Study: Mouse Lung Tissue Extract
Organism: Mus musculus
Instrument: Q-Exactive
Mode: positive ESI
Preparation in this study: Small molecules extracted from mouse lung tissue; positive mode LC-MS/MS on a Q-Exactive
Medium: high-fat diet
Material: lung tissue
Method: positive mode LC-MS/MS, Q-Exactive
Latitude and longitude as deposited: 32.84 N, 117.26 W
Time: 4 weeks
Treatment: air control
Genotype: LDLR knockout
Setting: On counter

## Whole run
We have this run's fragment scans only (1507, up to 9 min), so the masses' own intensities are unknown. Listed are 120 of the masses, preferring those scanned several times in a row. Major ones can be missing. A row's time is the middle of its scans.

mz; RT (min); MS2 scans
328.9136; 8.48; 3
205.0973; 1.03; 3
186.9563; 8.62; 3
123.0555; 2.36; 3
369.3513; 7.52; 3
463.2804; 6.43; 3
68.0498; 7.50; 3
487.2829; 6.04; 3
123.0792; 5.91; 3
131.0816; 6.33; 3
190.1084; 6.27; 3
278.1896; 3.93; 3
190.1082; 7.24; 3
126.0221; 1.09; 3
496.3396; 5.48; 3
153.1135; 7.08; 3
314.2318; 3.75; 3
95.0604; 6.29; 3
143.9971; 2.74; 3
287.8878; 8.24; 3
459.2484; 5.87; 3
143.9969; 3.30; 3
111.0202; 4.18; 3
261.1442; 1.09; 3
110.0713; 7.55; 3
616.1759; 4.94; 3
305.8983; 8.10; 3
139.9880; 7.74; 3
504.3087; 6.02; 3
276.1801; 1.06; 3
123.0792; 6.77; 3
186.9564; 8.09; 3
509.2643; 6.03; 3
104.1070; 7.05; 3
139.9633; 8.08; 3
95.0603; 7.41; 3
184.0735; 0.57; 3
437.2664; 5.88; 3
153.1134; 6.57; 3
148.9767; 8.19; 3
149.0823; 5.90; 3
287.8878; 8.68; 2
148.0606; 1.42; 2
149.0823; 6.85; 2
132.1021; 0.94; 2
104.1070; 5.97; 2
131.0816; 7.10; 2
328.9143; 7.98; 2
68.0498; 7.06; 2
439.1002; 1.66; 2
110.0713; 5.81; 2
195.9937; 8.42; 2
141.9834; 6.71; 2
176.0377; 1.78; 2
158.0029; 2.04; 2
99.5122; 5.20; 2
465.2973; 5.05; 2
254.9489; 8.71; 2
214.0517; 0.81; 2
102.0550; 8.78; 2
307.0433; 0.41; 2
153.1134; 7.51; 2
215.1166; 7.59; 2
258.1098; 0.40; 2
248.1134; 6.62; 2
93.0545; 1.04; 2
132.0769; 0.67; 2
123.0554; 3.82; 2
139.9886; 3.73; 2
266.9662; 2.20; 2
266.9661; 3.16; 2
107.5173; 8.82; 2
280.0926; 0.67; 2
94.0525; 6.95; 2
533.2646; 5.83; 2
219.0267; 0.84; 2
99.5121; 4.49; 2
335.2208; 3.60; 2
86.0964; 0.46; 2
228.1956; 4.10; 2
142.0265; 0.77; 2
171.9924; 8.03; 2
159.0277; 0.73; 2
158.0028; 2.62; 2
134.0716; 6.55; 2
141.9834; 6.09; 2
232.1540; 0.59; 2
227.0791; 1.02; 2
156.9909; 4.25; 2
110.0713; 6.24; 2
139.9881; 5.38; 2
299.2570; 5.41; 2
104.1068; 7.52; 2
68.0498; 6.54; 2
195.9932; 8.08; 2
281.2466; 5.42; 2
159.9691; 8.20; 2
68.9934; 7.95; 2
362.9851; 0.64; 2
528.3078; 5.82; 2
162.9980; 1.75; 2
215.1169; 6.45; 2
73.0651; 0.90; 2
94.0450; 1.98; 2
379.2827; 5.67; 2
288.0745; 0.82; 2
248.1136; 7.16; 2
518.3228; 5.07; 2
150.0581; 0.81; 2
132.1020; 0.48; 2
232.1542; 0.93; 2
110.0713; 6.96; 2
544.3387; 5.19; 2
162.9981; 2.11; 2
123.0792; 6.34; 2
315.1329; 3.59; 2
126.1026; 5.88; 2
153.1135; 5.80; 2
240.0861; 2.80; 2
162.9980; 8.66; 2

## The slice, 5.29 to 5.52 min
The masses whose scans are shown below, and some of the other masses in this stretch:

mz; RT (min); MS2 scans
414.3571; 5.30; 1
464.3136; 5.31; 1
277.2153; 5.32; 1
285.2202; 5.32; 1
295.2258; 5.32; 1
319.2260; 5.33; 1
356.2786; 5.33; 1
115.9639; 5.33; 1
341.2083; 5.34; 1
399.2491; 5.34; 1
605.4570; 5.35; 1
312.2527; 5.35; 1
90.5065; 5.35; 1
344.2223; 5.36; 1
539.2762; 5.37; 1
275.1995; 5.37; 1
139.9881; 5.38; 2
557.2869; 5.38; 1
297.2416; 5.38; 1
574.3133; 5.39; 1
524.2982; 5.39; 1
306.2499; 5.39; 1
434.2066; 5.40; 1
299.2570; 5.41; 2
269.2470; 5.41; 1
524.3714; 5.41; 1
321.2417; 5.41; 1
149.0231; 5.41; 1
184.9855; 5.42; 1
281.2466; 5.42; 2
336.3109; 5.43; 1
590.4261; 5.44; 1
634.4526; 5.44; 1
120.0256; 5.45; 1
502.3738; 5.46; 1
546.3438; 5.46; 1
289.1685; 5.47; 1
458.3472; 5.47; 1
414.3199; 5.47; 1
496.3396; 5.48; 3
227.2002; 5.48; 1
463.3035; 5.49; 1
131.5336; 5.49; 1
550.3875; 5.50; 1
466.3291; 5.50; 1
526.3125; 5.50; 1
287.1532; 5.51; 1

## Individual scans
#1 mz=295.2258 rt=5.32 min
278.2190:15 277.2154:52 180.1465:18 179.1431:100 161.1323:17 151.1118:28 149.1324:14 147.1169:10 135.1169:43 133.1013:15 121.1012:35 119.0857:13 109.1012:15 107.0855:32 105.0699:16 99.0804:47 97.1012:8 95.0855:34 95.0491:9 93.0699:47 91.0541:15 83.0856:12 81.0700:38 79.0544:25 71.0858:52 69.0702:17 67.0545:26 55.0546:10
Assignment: [M+H]+ of FA 18:3;O, C18H30O3; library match, given at the level the spectrum supports.
Peaks: 55.0546 C4H7+ | 67.0545 C5H7+ | 69.0702 C5H9+ | 71.0858 C5H11+ | 79.0544 C6H7+ | 81.0700 C6H9+ | 83.0856 C6H11+ | 91.0541 C7H7+ | 93.0699 C7H9+ | 95.0491 C6H7O+ | 95.0855 C7H11+ | 97.1012 C7H13+ (C11H18O3 lost) | 99.0804 C6H11O+ (C12H20O2 lost) | 105.0699 C8H9+ (C10H22O3 lost) | 107.0855 C8H11+ (C10H20O3 lost) | 109.1012 C8H13+ (C10H18O3 lost) | 119.0857 C9H11+ (C9H20O3 lost) | 121.1012 C9H13+ (C9H18O3 lost) | 133.1013 C10H13+ (C8H18O3 lost) | 135.1169 C10H15+ (C8H16O3 lost) | 147.1169 C11H15+ (C7H16O3 lost) | 149.1324 C11H17+ (C7H14O3 lost) | 151.1118 C10H15O+ (C8H16O2 lost) | 161.1323 C12H17+ (C6H14O3 lost) | 179.1431 C12H19O+ (C6H12O2 lost) | 277.2154 C18H29O2+ (H2O lost)

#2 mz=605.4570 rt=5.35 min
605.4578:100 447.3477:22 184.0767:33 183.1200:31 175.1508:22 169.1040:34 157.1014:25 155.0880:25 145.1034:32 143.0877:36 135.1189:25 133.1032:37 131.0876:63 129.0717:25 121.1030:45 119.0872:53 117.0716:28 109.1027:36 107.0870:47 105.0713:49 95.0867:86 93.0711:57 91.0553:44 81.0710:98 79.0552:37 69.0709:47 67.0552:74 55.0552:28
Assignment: By mass alone: 157.1014 C12H13+, 91.0553 C7H7+, 81.0710 C6H9+, 79.0552 C6H7+, 69.0709 C5H9+, 67.0552 C5H7+, 55.0552 C4H7+.

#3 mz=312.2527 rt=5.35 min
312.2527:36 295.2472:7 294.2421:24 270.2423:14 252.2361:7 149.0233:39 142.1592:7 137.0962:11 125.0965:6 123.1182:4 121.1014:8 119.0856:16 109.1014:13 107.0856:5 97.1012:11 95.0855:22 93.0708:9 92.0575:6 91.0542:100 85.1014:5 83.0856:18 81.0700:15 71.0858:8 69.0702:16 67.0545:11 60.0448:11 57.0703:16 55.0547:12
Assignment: Appears at about the same time as scan 1, and together they fit one molecule, C18H30O3, as [M+H]+ there and [M+NH4]+ here. So this ion is probably C18H34NO3+.
Peaks: 55.0547 C4H7+ | 57.0703 C4H9+ | 60.0448 C2H6NO+ | 67.0545 C5H7+ | 69.0702 C5H9+ | 71.0858 C5H11+ | 81.0700 C6H9+ | 83.0856 C6H11+ | 85.1014 C6H13+ | 91.0542 C7H7+ | 93.0708 C7H9+ | 95.0855 C7H11+ | 97.1012 C7H13+ | 107.0856 C8H11+ | 109.1014 C8H13+ | 119.0856 C9H11+ | 121.1014 C9H13+ (C9H21NO3 lost) | 125.0965 C8H13O+ (C10H21NO2 lost) | 137.0962 C9H13O+ (C9H21NO2 lost) | 142.1592 C9H20N+ (C9H14O3 lost) | 270.2423 C16H32NO2+ (C2H2O lost) | 294.2421 C18H32NO2+ (H2O lost) | 312.2527 C18H34NO3+ precursor

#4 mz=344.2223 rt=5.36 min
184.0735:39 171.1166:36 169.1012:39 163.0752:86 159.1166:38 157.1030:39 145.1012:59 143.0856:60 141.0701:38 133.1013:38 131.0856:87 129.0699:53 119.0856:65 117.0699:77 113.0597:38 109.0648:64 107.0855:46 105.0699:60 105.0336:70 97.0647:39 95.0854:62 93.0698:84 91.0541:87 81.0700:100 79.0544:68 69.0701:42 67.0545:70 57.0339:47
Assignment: Candidate ion formulas, none certain: C21H30NO3+, score 0.81. If right, neutral C21H29NO3, [M+H]+. Assuming C21H30NO3+: fragments: 171.1166 C13H15+, 169.1012 C13H13+, 163.0752 C10H11O2+, 159.1166 C12H15+, 145.1012 C11H13+, 143.0856 C11H11+, 141.0701 C11H9+, 133.1013 C10H13+, 131.0856 C10H11+, 129.0699 C10H9+, 119.0856 C9H11+, 117.0699 C9H9+, 113.0597 C6H9O2+, 109.0648 C7H9O+, 107.0855 C8H11+, 105.0699 C8H9+, 105.0336 C7H5O+, 97.0647 C6H9O+, 95.0854 C7H11+, 93.0698 C7H9+, 91.0541 C7H7+, 81.0700 C6H9+, 79.0544 C6H7+, 69.0701 C5H9+, 67.0545 C5H7+, 57.0339 C3H5O+.

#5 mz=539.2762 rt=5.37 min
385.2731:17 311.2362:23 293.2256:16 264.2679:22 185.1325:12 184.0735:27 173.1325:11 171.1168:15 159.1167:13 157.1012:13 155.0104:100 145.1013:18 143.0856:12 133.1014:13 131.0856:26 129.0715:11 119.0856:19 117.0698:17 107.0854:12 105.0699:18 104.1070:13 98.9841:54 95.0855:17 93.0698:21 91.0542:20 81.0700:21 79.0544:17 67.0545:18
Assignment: A weak lead: LPG 22:6, C28H45O9P, [M+H-H2O]+. This ion alone may not settle the call. (p = 0.54).
Peaks: 67.0545 C5H7+ | 79.0544 C6H7+ | 81.0700 C6H9+ | 91.0542 C7H7+ | 93.0698 C7H9+ | 95.0855 C7H11+ | 98.9841 H4O4P+ | 105.0699 C8H9+ | 107.0854 C8H11+ | 117.0698 C9H9+ | 119.0856 C9H11+ | 131.0856 C10H11+ | 133.1014 C10H13+ | 143.0856 C11H11+ | 145.1013 C11H13+ | 155.0104 C3H8O5P+ | 157.1012 C12H13+ | 159.1167 C12H15+ | 171.1168 C13H15+ | 173.1325 C13H17+ | 185.1325 C14H17+

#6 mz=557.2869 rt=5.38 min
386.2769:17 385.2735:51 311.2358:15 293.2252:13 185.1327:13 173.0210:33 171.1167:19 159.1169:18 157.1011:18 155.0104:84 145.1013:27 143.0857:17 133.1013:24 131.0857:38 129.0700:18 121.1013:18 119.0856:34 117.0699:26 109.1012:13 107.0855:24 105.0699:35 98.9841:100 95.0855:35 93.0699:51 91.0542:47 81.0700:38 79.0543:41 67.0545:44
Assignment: Comes out with scan 5, and the two masses fit one molecule, C28H45O9P, as [M+H-H2O]+ there and [M+H]+ here. A weak lead: LPG 22:6, C28H45O9P, [M+H]+. (p = 0.63).
Peaks: 67.0545 C5H7+ | 79.0543 C6H7+ | 81.0700 C6H9+ | 91.0542 C7H7+ | 93.0699 C7H9+ | 95.0855 C7H11+ | 98.9841 H4O4P+ | 105.0699 C8H9+ | 107.0855 C8H11+ | 109.1012 C8H13+ | 117.0699 C9H9+ | 119.0856 C9H11+ | 121.1013 C9H13+ | 129.0700 C10H9+ | 131.0857 C10H11+ | 133.1013 C10H13+ | 143.0857 C11H11+ | 145.1013 C11H13+ | 155.0104 C3H8O5P+ | 157.1011 C12H13+ | 159.1169 C12H15+ | 171.1167 C13H15+ | 173.0210 C3H10O6P+ | 185.1327 C14H17+

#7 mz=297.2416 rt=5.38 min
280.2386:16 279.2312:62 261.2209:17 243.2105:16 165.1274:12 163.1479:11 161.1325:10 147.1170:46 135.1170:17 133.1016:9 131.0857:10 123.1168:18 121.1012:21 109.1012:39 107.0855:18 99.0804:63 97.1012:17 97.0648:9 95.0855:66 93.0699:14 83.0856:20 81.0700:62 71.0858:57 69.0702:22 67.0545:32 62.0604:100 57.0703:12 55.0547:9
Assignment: Ion formula C18H33O3+; adduct and structure open. (p = 1.00).
Peaks: 55.0547 C4H7+ | 57.0703 C4H9+ | 67.0545 C5H7+ | 69.0702 C5H9+ | 71.0858 C5H11+ | 81.0700 C6H9+ | 83.0856 C6H11+ | 93.0699 C7H9+ | 95.0855 C7H11+ | 97.0648 C6H9O+ | 97.1012 C7H13+ | 99.0804 C6H11O+ (C12H22O2 lost) | 107.0855 C8H11+ (C10H22O3 lost) | 109.1012 C8H13+ (C10H20O3 lost) | 121.1012 C9H13+ (C9H20O3 lost) | 123.1168 C9H15+ (C9H18O3 lost) | 131.0857 C10H11+ | 133.1016 C10H13+ | 135.1170 C10H15+ (C8H18O3 lost) | 147.1170 C11H15+ | 161.1325 C12H17+ | 163.1479 C12H19+ (C6H14O3 lost) | 165.1274 C11H17O+ (C7H16O2 lost) | 243.2105 C18H27+ (3 H2O lost) | 261.2209 C18H29O+ (2 H2O lost) | 279.2312 C18H31O2+ (H2O lost)

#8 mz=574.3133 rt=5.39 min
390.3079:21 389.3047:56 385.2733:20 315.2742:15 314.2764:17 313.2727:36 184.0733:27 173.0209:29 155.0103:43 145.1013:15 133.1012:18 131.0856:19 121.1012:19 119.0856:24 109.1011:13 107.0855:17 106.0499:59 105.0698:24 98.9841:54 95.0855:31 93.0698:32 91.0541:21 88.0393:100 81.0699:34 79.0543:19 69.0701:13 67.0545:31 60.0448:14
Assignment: A weak lead: LPS 22:4, C28H48NO9P, [M+H]+. (p = 0.67).
Peaks: 60.0448 C2H6NO+ | 67.0545 C5H7+ | 69.0701 C5H9+ | 79.0543 C6H7+ | 81.0699 C6H9+ | 88.0393 C3H6NO2+ | 91.0541 C7H7+ | 93.0698 C7H9+ | 95.0855 C7H11+ | 98.9841 H4O4P+ | 105.0698 C8H9+ | 106.0499 C3H8NO3+ | 107.0855 C8H11+ | 109.1011 C8H13+ | 119.0856 C9H11+ | 121.1012 C9H13+ | 131.0856 C10H11+ | 133.1012 C10H13+ | 145.1013 C11H13+ | 155.0103 C3H8O5P+ | 173.0209 C3H10O6P+ | 184.0733 C5H15NO4P+ | 313.2727 C19H37O3+ | 389.3047 C25H41O3+ (C3H8NO6P lost)

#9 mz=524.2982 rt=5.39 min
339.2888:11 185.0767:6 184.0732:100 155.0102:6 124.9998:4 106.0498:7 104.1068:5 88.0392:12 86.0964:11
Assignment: A weak lead: PC 16:1;O, C24H46NO9P, [M+H]+. (p = 0.67).
Peaks: 86.0964 C5H12N+ | 88.0392 C3H6NO2+ | 104.1068 C5H14NO+ | 106.0498 C3H8NO3+ | 124.9998 C2H6O4P+ | 155.0102 C3H8O5P+ | 184.0732 C5H15NO4P+ | 339.2888 C21H39O3+ (C3H8NO6P lost)

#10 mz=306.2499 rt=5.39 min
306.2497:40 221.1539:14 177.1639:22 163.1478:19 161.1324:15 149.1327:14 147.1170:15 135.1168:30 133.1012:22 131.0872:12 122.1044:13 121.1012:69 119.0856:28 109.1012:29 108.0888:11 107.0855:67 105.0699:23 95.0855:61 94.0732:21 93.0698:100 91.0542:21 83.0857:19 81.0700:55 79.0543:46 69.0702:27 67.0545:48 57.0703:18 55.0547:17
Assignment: By mass alone: 109.1012 C8H13+, 105.0699 C8H9+, 95.0855 C7H11+, 93.0698 C7H9+, 91.0542 C7H7+, 83.0857 C6H11+, 81.0700 C6H9+, 79.0543 C6H7+, 69.0702 C5H9+, 67.0545 C5H7+, 57.0703 C4H9+, 55.0547 C4H7+.

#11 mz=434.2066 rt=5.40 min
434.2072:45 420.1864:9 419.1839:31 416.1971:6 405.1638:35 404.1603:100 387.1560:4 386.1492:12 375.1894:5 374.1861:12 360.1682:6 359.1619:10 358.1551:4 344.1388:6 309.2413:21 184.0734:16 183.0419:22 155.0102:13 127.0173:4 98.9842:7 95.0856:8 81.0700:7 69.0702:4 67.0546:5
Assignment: Likely formula C25H27N3O4 ([M+H]+, ion C25H28N3O4+). (p = 0.78).
Peaks: 67.0546 C5H7+ | 69.0702 C5H9+ | 81.0700 C6H9+ | 95.0856 C7H11+ | 344.1388 C21H18N3O2+ (C4H10O2 lost) | 358.1551 C22H20N3O2+ (C3H8O2 lost) | 374.1861 C23H24N3O2+ (C2H4O2 lost) | 386.1492 C23H20N3O3+ | 404.1603 C23H22N3O4+ (C2H6 lost) | 416.1971 C25H26N3O3+ (H2O lost) | 419.1839 C24H25N3O4+• | 434.2072 C25H28N3O4+ precursor

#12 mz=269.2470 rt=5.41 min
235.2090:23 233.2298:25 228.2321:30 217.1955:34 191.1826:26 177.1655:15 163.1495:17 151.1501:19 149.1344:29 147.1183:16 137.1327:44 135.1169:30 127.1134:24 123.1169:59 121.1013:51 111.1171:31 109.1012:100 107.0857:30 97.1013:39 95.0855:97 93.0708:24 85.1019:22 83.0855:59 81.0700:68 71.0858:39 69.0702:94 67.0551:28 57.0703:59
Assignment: Ion formula C17H33O2+; adduct and structure open. (p = 1.00).
Peaks: 57.0703 C4H9+ | 67.0551 C5H7+ | 69.0702 C5H9+ | 71.0858 C5H11+ (C12H22O2 lost) | 81.0700 C6H9+ (C11H24O2 lost) | 83.0855 C6H11+ (C11H22O2 lost) | 85.1019 C6H13+ (C11H20O2 lost) | 93.0708 C7H9+ | 95.0855 C7H11+ (C10H22O2 lost) | 97.1013 C7H13+ (C10H20O2 lost) | 107.0857 C8H11+ | 109.1012 C8H13+ (C9H20O2 lost) | 111.1171 C8H15+ (C9H18O2 lost) | 121.1013 C9H13+ | 123.1169 C9H15+ (C8H18O2 lost) | 135.1169 C10H15+ | 137.1327 C10H17+ (C7H16O2 lost) | 217.1955 C16H25+

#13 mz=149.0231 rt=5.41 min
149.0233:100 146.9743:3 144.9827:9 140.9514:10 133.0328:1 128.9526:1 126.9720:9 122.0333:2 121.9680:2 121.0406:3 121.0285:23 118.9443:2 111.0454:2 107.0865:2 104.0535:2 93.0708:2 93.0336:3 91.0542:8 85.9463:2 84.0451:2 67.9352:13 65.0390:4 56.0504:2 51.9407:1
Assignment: Best ion formula, uncertain: C8H5O3+.

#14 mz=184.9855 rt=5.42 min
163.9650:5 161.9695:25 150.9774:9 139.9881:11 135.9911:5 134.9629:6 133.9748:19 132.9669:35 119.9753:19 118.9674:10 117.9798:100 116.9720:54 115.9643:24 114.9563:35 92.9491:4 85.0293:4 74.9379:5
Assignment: Likely inorganic or metal-containing ion. (p = 0.80)

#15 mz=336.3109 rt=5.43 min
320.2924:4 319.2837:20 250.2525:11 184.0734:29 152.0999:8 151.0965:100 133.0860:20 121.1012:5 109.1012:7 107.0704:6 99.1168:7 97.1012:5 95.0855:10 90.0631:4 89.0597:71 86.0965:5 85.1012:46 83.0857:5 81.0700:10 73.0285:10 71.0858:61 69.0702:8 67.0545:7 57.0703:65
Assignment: [M+NH4]+ of C18H38O4; probably Triethylene Glycol Monododecyl Ether, CCCCCCCCCCCCOCCOCCOCCO or a near isomer. (p = 0.76).
Peaks: 57.0703 C4H9+ | 67.0545 C5H7+ | 69.0702 C5H9+ | 71.0858 C5H11+ | 73.0285 C3H5O2+ | 81.0700 C6H9+ | 83.0857 C6H11+ | 85.1012 C6H13+ | 95.0855 C7H11+ | 97.1012 C7H13+ | 99.1168 C7H15+ | 107.0704 C4H11O3+ | 109.1012 C8H13+ | 121.1012 C9H13+ | 151.0965 C6H15O4+ (C12H27N lost) | 250.2525 C17H32N+ | 319.2837 C18H39O4+ (NH3 lost)

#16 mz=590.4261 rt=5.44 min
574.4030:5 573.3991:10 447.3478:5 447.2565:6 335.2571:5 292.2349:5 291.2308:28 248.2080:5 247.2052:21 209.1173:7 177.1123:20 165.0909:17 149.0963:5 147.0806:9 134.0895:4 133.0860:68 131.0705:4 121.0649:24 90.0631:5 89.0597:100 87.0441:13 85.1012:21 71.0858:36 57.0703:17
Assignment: [M+NH4]+ of C31H56O9; a weak lead is CCCCCCCCCc1ccc(OCCOCCOCCOCCOCCOCCOCCOCCO)cc1 or something close to it. (p = 0.52).
Possible structures for C31H56O9 [M+NH4]+ (probability): CCCCCCCCCc1ccc(OCCOCCOCCOCCOCCOCCOCCOCCO)cc1 30% | CCCCCCC(C)(C)c1ccc(OCCOCCOCCOCCOCCOCCOCCOCCO)cc1 20% | something else 50%
Peaks: 57.0703 C4H9+ | 71.0858 C5H11+ | 85.1012 C6H13+ | 87.0441 C4H7O2+ | 121.0649 C8H9O+ | 131.0705 C6H11O3+ | 147.0806 C10H11O+ | 149.0963 C10H13O+ | 165.0909 C10H13O2+ | 209.1173 C12H17O3+ | 247.2052 C17H27O+ | 291.2308 C19H31O2+ | 447.2565 C22H39O9+ (C9H21N lost) | 447.3478 C28H47O4+ | 573.3991 C31H57O9+ (NH3 lost)

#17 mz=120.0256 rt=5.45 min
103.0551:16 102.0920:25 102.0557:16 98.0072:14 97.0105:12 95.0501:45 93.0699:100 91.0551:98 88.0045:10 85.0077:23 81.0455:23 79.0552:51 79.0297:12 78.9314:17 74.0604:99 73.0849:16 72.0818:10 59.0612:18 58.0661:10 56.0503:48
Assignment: No confident match or formula.

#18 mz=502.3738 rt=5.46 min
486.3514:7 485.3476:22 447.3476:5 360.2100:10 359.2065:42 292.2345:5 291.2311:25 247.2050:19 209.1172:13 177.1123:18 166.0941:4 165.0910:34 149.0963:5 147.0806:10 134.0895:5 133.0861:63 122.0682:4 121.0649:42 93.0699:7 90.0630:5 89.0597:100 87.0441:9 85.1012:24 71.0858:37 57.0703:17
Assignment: Likely formula C27H48O7 ([M+NH4]+, ion C27H52NO7+). (p = 0.98).
Possible structures for C27H48O7 [M+NH4]+ (probability): CCCCCCC(C)(C)c1ccc(OCCOCCOCCOCCOCCOCCO)cc1 21% | CCCCCCCCCc1ccc(OCCOCCOCCOCCOCCOCCO)cc1 14% | something else 65%
Peaks: 57.0703 C4H9+ | 71.0858 C5H11+ | 85.1012 C6H13+ | 87.0441 C4H7O2+ | 93.0699 C7H9+ | 121.0649 C8H9O+ | 147.0806 C10H11O+ | 149.0963 C10H13O+ | 165.0910 C10H13O2+ | 209.1172 C12H17O3+ | 247.2050 C17H27O+ | 359.2065 C18H31O7+ (C9H21N lost) | 485.3476 C27H49O7+ (NH3 lost)

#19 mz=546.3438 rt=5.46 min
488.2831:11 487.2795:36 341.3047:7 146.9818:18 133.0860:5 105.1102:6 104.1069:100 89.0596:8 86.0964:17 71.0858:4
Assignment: By mass alone: 104.1069 C5H14NO+, 89.0596 C4H9O2+, 86.0964 C5H12N+.

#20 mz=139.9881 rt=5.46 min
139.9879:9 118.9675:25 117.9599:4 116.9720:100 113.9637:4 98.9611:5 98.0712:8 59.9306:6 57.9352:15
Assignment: Likely inorganic or metal-containing ion. (p = 0.80)

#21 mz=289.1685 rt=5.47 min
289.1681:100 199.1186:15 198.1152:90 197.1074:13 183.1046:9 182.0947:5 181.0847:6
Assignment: Tentatively DTPD, Cc1ccccc1Nc1ccc(Nc2ccccc2C)cc1 (C20H20N2, [M+H]+). (p = 0.68).
Possible structures for C20H20N2 [M+H]+ (probability): DTPD, Cc1ccccc1Nc1ccc(Nc2ccccc2C)cc1 68% | 1-N,4-N-bis(4-methylphenyl)benzene-1,4-diamine, Cc1ccc(Nc2ccc(Nc3ccc(C)cc3)cc2)cc1 8% | 1-N,4-N-bis(3-methylphenyl)benzene-1,4-diamine, Cc1cccc(Nc2ccc(Nc3cccc(C)c3)cc2)c1 3% | something else 21%
Peaks: 197.1074 C13H13N2+ (C7H8 lost) | 198.1152 C13H14N2+• | 289.1681 C20H21N2+ precursor

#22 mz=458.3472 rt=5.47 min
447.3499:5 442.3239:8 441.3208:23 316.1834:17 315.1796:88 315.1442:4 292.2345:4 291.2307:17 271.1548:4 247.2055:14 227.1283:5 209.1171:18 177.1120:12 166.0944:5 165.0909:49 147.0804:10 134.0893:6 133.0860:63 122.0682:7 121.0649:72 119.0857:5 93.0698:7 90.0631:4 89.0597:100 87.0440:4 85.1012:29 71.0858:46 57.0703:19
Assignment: Likely formula C25H44O6 ([M+NH4]+, ion C25H48NO6+). (p = 0.98).
Possible structures for C25H44O6 [M+NH4]+ (probability): CCCCCCC(C)(C)c1ccc(OCCOCCOCCOCCOCCO)cc1 28% | CCCCCCCCCc1ccc(OCCOCCOCCOCCOCCO)cc1 14% | something else 58%
Peaks: 57.0703 C4H9+ | 71.0858 C5H11+ | 85.1012 C6H13+ | 87.0440 C4H7O2+ | 93.0698 C7H9+ | 119.0857 C9H11+ | 121.0649 C8H9O+ | 147.0804 C10H11O+ | 165.0909 C10H13O2+ | 209.1171 C12H17O3+ | 227.1283 C12H19O4+ | 247.2055 C17H27O+ | 271.1548 C14H23O5+ (C11H25NO lost) | 315.1796 C16H27O6+ (C9H21N lost) | 441.3208 C25H45O6+ (NH3 lost)

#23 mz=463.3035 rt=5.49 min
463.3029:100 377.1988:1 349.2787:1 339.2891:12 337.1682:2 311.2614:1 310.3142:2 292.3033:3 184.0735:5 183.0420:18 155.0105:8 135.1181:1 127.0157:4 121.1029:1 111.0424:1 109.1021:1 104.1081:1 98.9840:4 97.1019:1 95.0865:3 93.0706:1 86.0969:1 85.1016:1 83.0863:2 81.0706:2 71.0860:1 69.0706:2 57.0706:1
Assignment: Comes out with scan 22, and the two masses fit one molecule, C25H44O6, as [M+NH4]+ there and [M+Na]+ here. [M+Na]+ of C25H44O6; a weak lead is CCCCCCCCCc1ccc(OCCOCCOCCOCCOCCO)cc1 or something close to it. (p = 0.51). Likely class: Benzene and substituted derivatives. This ion alone may not settle the call.
Peaks: 57.0706 C4H9+ | 69.0706 C5H9+ | 71.0860 C5H11+ | 81.0706 C6H9+ | 83.0863 C6H11+ | 85.1016 C6H13+ | 93.0706 C7H9+ | 95.0865 C7H11+ | 97.1019 C7H13+ | 109.1021 C8H13+ | 111.0424 C4H8NaO2+ | 463.3029 C25H44NaO6+ precursor

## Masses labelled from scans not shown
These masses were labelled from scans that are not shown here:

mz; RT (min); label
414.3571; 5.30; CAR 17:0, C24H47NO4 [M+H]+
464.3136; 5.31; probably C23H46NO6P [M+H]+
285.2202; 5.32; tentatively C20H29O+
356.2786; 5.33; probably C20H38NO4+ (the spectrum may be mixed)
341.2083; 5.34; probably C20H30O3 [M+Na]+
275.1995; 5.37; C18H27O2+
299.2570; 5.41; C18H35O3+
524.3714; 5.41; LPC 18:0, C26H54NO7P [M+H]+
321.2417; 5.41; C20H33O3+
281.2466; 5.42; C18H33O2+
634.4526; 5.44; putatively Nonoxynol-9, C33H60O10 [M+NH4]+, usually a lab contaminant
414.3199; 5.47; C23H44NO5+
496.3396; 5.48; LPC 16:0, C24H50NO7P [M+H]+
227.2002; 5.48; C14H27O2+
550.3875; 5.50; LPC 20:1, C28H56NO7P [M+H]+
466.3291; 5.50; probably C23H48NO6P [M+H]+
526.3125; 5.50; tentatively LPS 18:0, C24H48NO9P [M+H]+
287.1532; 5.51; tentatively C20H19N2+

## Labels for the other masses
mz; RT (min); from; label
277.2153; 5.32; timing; probably [M+H-H2O]+ of the molecule that gives 295.2258 (putatively FA 18:3;O)
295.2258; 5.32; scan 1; putatively FA 18:3;O, C18H30O3 [M+H]+
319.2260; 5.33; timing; probably [M+H]+ of the molecule that gives 341.2083 (C20H30O3)
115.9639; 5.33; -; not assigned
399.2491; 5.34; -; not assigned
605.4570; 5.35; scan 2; not assigned
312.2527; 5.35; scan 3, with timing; probably [M+NH4]+ of the molecule that gives 295.2258 (putatively FA 18:3;O)
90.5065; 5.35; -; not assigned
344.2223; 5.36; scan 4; not assigned
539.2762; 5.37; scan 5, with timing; probably [M+H-H2O]+ of the molecule that gives 557.2869 (tentatively LPG 22:6)
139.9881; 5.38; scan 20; probably an inorganic or metal-containing ion
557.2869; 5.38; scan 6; tentatively LPG 22:6, C28H45O9P [M+H]+
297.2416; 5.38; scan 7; C18H33O3+
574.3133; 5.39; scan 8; tentatively LPS 22:4, C28H48NO9P [M+H]+
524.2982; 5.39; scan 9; tentatively PC 16:1;O, C24H46NO9P [M+H]+
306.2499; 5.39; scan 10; not assigned
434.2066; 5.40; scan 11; probably C25H27N3O4 [M+H]+
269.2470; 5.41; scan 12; C17H33O2+
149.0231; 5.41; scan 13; tentatively C8H5O3+
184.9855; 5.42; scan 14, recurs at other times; probably an inorganic or metal-containing ion (perhaps background, or a peak's tail)
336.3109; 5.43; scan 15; likely Triethylene Glycol Monododecyl Ether or an isomer, C18H38O4 [M+NH4]+, usually a lab contaminant
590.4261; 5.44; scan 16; tentatively CCCCCCCCCc1ccc(OCCOCCOCCOCCOCCOCCOCCOCCO)cc1 or an isomer, C31H56O9 [M+NH4]+, usually a lab contaminant
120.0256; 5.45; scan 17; not assigned
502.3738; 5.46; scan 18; probably C27H48O7 [M+NH4]+
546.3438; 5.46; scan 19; not assigned
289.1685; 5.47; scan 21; tentatively DTPD, C20H20N2 [M+H]+, usually a lab contaminant
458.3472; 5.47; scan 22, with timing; probably [M+NH4]+ of the molecule that gives 463.3035 (tentatively CCCCCCCCCc1ccc(OCCOCCOCCOCCOCCO)cc1 or an isomer), usually a lab contaminant
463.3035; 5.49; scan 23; tentatively CCCCCCCCCc1ccc(OCCOCCOCCOCCOCCO)cc1 or an isomer, C25H44O6 [M+Na]+, usually a lab contaminant
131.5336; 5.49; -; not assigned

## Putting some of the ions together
- At 5.32 min, 3 masses probably come from one molecule, putatively FA 18:3;O (C18H30O3): 295.2258 [M+H]+, 312.2527 [M+NH4]+ and 277.2153 [M+H-H2O]+.
- At 5.34 min, 2 masses probably come from one molecule, C20H30O3: 341.2083 [M+Na]+ and 319.2260 [M+H]+.
- At 5.38 min, 2 masses probably come from one molecule, tentatively LPG 22:6 (C28H45O9P): 557.2869 [M+H]+ and 539.2762 [M+H-H2O]+.
- At 5.49 min, 2 masses probably come from one molecule, tentatively CCCCCCCCCc1ccc(OCCOCCOCCOCCOCCO)cc1 or an isomer (C25H44O6), usually a lab contaminant: 463.3035 [M+Na]+ and 458.3472 [M+NH4]+.